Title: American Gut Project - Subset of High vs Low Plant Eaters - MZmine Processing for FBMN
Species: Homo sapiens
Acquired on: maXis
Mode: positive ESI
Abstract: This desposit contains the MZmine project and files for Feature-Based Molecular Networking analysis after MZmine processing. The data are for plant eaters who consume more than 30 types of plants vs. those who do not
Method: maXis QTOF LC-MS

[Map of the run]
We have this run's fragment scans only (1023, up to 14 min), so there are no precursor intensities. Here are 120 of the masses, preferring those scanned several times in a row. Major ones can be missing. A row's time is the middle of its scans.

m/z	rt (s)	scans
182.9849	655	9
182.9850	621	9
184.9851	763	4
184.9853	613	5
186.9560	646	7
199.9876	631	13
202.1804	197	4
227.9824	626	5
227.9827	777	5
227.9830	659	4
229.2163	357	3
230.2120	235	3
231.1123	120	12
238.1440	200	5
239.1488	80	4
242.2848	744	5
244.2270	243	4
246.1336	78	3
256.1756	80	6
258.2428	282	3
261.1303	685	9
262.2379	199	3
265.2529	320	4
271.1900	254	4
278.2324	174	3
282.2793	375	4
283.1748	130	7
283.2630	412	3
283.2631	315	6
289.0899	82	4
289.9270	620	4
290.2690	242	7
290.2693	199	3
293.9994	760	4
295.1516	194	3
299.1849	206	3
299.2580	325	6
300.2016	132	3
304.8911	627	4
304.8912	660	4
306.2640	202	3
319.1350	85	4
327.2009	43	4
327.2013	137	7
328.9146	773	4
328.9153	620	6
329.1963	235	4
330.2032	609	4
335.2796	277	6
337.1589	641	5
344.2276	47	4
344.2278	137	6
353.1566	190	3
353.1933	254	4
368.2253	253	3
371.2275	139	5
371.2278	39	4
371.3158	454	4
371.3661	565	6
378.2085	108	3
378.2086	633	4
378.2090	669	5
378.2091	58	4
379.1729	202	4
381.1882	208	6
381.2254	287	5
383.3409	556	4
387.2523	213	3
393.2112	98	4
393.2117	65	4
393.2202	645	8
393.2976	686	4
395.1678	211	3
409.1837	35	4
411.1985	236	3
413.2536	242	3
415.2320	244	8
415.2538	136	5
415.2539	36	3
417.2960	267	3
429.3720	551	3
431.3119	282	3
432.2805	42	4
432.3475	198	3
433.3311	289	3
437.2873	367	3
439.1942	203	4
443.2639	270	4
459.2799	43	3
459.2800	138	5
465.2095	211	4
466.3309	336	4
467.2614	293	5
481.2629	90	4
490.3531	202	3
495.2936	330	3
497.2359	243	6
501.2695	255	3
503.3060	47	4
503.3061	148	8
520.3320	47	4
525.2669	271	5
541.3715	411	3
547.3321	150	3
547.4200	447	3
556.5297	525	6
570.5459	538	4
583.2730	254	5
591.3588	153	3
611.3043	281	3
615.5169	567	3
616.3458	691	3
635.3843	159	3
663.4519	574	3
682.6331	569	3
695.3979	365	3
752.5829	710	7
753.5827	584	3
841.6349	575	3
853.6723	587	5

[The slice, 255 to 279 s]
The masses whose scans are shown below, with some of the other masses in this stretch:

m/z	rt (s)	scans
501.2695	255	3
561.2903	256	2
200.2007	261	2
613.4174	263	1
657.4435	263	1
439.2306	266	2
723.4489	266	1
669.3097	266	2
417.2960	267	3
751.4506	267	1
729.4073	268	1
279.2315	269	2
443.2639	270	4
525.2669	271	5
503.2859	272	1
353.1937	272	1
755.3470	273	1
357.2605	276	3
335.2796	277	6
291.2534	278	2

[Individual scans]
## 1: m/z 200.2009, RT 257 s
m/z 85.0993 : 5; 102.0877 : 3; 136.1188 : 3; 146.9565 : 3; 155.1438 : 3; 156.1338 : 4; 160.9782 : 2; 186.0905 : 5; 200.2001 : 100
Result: Ion formula C12H26NO+; adduct and structure open. This scan alone may not settle the call.

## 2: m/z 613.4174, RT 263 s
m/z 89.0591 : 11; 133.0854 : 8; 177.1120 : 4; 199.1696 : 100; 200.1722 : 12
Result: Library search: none. No confident formula. Fragments with one fitting formula: 133.0854 C6H13O3+, 89.0591 C4H9O2+.

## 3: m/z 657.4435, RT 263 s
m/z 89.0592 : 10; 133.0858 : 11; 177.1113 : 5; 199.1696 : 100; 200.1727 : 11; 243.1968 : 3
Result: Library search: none. No confident formula. Fragments with one fitting formula: 133.0858 C6H13O3+, 89.0592 C4H9O2+.

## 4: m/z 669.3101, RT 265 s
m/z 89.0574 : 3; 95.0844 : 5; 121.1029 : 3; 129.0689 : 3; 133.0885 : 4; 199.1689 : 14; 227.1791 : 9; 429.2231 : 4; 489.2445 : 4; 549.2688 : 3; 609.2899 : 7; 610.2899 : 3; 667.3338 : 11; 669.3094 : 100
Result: Ion formula probably C31H50NaO14+.

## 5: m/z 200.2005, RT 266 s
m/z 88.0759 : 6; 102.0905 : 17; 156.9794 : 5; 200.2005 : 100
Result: C12H26NO+; most likely C12H25NO as [M+H]+. No structure assigned.
Chance of each structure for C12H25NO [M+H]+:
- Dodecanamide, CCCCCCCCCCCC(N)=O (0.41)
- N,N-Dimethyldecanamide, CCCCCCCCCC(=O)N(C)C (0.05)
- other (0.54)
Fragment ions:
- m/z 200.2005 precursor
- m/z 102.0905 C5H12NO+ (loss of C7H14)
- m/z 88.0759 C4H10NO+

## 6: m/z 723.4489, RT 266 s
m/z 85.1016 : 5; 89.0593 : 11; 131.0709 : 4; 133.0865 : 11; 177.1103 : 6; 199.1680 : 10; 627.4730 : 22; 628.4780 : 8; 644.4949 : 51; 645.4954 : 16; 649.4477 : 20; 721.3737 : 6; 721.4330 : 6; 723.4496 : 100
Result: Ion formula probably C34H68NaO14+. Another ion of the same compound would help confirm this.

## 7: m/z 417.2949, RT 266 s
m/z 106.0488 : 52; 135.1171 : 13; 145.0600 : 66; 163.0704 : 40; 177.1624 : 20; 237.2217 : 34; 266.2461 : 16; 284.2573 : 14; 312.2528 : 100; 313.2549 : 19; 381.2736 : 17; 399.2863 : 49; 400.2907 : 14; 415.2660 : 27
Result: C21H41N2O6+; most likely C21H40N2O6 as [M+H]+. No structure assigned.

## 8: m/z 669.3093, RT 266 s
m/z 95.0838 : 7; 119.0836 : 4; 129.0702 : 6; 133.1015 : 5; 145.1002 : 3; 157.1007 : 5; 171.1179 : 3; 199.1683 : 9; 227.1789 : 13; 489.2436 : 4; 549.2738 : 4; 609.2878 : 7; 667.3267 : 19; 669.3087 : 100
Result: Ion formula probably C31H50NaO14+. This scan alone may not settle the call.

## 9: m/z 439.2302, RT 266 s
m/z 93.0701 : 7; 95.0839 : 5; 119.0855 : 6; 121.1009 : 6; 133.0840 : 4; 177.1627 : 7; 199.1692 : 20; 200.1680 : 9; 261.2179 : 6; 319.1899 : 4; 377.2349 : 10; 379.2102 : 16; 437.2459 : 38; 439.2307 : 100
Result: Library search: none. No confident formula. Fragments with one fitting formula: 121.1009 C9H13+, 119.0855 C9H11+.

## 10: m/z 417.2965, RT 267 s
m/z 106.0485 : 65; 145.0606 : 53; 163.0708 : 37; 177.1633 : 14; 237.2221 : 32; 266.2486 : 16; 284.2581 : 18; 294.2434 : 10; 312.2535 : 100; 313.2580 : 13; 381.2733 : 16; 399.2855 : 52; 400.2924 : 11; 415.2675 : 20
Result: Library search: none. No confident formula. Neutral losses: H2O to 399.2855, 2 H2O to 381.2733.

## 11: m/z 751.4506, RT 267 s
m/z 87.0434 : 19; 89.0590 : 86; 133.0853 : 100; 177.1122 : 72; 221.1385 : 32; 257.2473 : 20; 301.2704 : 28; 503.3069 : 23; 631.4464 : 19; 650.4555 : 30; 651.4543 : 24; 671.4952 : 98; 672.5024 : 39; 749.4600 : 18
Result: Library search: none. No confident formula. Fragments with one fitting formula: 133.0853 C6H13O3+, 89.0590 C4H9O2+, 87.0434 C4H7O2+. Possible markers: 133.0853 (polyethylene glycol unit), 89.0590 (polyethylene glycol unit).

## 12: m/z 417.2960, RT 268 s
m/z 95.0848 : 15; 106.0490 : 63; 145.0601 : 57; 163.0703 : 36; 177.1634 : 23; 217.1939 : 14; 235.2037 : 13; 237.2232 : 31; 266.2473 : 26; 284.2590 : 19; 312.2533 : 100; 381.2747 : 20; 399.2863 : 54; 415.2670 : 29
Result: Ion formula probably C21H41N2O6+. This scan alone may not settle the call.

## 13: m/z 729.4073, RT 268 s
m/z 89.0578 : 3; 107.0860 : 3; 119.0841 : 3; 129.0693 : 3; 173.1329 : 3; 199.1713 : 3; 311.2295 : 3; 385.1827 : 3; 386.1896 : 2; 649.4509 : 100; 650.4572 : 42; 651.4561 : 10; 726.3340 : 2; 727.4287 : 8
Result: Ion formula probably C32H66NaO14S+. Another ion of the same compound would help confirm this.

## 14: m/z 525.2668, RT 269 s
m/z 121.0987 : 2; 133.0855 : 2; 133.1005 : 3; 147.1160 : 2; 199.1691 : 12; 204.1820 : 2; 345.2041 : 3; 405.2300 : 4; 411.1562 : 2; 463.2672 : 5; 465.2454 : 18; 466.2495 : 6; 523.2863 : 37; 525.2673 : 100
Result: Ion formula probably C25H42NaO10+. Another ion of the same compound would help confirm this.

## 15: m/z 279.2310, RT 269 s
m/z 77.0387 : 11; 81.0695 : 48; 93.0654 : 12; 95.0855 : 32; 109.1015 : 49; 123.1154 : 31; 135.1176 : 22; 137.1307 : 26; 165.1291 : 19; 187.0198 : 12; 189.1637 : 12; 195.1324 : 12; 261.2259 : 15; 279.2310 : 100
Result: Ion formula C18H31O2+; adduct and structure open.

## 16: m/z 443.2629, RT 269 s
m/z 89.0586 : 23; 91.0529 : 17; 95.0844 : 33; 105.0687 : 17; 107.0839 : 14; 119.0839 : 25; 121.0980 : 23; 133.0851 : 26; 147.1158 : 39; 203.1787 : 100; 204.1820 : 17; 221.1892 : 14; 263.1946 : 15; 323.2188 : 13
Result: Ion formula probably C23H39O8+.
Chance of each structure for C23H38O8 [M+H]+:
- Cochliobolin E, CC(=O)OCC1C2C(COC3OC(CO)C(O)C(O)C3O)=C(C)C1(C)CCC2C(C)C (0.11)
- other (0.89)
Fragment ions:
- m/z 221.1892 C15H25O+
- m/z 203.1787 C15H23+
- m/z 147.1158 C11H15+
- m/z 133.0851 C6H13O3+
- m/z 119.0839 C9H11+
- m/z 105.0687 C8H9+
- m/z 95.0844 C7H11+
- m/z 91.0529 C7H7+
- m/z 89.0586 C4H9O2+

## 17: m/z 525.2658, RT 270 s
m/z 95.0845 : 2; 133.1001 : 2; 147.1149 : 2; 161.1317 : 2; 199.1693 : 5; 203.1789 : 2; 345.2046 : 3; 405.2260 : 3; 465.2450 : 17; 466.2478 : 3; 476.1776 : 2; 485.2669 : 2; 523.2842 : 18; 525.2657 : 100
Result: Ion formula probably C25H42NaO10+. Another ion of the same compound would help confirm this.

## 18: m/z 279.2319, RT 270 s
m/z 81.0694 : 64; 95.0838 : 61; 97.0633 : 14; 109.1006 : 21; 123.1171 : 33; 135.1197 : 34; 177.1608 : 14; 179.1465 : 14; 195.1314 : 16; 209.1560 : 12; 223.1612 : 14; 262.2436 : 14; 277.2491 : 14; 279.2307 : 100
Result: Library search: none. No confident formula. Fragments with one fitting formula: 109.1006 C8H13+, 81.0694 C6H9+.

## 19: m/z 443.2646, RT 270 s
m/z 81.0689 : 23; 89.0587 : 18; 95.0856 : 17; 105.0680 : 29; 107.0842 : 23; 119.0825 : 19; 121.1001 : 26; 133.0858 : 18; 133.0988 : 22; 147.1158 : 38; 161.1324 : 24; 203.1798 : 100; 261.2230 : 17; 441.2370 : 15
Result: Ion formula C23H39O8+; adduct and structure open. This scan alone may not settle the call.

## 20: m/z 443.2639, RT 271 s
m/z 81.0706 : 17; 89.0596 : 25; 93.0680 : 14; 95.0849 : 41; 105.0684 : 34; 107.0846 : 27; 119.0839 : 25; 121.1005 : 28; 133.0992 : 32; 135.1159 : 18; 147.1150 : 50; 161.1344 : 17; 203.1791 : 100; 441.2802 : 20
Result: C23H39O8+; most likely C23H38O8 as [M+H]+. No structure assigned.
Fragment ions:
- m/z 203.1791 C15H23+
- m/z 135.1159 C10H15+
- m/z 121.1005 C9H13+
- m/z 107.0846 C8H11+
- m/z 105.0684 C8H9+
- m/z 95.0849 C7H11+
- m/z 89.0596 C4H9O2+

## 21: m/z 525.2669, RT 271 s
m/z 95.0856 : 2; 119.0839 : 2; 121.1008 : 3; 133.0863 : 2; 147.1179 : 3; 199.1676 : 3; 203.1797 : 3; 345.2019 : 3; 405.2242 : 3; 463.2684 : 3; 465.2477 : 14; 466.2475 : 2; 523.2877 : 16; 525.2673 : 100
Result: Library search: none. No confident formula. Neutral losses: C6H12O6 to 345.2019. Fragments with one fitting formula: 121.1008 C9H13+.

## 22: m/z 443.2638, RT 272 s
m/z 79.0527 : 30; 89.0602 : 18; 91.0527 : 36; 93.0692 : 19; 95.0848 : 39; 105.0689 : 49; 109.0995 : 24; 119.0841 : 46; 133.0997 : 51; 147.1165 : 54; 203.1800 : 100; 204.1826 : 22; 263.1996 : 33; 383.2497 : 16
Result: Ion formula C23H39O8+; adduct and structure open. This scan alone may not settle the call.

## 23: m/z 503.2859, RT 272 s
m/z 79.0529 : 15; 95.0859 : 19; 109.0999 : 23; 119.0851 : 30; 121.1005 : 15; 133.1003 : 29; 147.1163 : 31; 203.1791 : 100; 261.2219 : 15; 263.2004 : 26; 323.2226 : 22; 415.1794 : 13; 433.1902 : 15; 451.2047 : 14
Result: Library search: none. No confident formula. Neutral losses: C6H12O6 to 323.2226. Fragments with one fitting formula: 147.1163 C11H15+, 133.1003 C10H13+, 121.1005 C9H13+, 119.0851 C9H11+.

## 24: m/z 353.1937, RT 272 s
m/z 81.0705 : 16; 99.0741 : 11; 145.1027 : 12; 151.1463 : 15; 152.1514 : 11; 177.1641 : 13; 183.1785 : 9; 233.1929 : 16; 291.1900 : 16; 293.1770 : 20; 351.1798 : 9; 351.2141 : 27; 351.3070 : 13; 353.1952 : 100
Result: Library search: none. No confident formula.

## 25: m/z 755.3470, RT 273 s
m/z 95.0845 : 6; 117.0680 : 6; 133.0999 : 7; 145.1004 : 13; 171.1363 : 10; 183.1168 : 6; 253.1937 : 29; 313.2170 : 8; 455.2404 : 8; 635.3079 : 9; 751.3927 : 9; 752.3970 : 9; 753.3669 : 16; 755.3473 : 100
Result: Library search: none. No confident formula. Fragments with one fitting formula: 145.1004 C11H13+, 133.0999 C10H13+, 95.0845 C7H11+.

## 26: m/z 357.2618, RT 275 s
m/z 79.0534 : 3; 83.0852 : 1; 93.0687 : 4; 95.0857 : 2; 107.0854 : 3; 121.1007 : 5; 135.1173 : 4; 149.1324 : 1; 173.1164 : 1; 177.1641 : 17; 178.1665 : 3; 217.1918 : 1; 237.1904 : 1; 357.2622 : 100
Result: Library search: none. No confident formula. Fragments with one fitting formula: 121.1007 C9H13+, 107.0854 C8H11+, 83.0852 C6H11+, 79.0534 C6H7+.

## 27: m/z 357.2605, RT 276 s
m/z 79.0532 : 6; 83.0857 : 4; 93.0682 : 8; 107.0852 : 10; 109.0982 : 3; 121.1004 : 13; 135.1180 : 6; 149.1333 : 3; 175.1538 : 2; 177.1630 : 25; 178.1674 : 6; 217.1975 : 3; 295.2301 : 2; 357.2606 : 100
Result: Tentatively 2-[2-[2-(2-decoxyethoxy)ethoxy]ethoxy]ethanol, CCCCCCCCCCOCCOCCOCCOCCO or a related isomer (C18H38O5, [M+Na]+). Likely class: Organooxygen compounds. Another ion of the same compound would help confirm this.
Fragment ions:
- m/z 357.2606 precursor
- m/z 177.1630 C13H21+
- m/z 121.1004 C9H13+
- m/z 107.0852 C8H11+
- m/z 83.0857 C6H11+
- m/z 79.0532 C6H7+

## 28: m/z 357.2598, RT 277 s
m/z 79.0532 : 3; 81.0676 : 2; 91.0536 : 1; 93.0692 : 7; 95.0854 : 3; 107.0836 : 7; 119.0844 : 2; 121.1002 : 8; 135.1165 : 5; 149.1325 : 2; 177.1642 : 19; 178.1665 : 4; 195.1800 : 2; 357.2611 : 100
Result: Ion formula probably C18H38NaO5+. Another ion of the same compound would help confirm this.

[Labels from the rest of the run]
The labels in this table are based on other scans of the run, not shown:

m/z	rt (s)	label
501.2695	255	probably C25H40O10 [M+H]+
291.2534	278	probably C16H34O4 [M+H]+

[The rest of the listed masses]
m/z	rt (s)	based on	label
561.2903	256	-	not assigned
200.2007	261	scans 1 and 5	probably C12H25NO [M+H]+
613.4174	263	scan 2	not assigned
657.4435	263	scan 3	not assigned
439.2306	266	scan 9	not assigned
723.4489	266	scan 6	tentatively C34H68NaO14+
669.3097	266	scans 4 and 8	tentatively C31H50NaO14+
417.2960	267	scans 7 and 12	probably C21H40N2O6 [M+H]+
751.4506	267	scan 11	not assigned
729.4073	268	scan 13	tentatively C32H66NaO14S+
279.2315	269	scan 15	probably C18H31O2+
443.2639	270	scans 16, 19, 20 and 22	probably C23H38O8 [M+H]+
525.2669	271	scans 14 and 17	tentatively C25H42NaO10+
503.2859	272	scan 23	not assigned
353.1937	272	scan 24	not assigned
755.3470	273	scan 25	not assigned
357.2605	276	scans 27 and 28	tentatively 2-[2-[2-(2-decoxyethoxy)ethoxy]ethoxy]ethanol or an isomer, C18H38O5 [M+Na]+, usually a lab contaminant
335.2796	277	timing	probably [M+H]+ of the molecule that gives 357.2605 (C18H38O5), usually a lab contaminant

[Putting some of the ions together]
- At 276 s, 2 masses probably come from one molecule, tentatively 2-[2-[2-(2-decoxyethoxy)ethoxy]ethoxy]ethanol or an isomer (C18H38O5), usually a lab contaminant: 357.2605 [M+Na]+ and 335.2796 [M+H]+.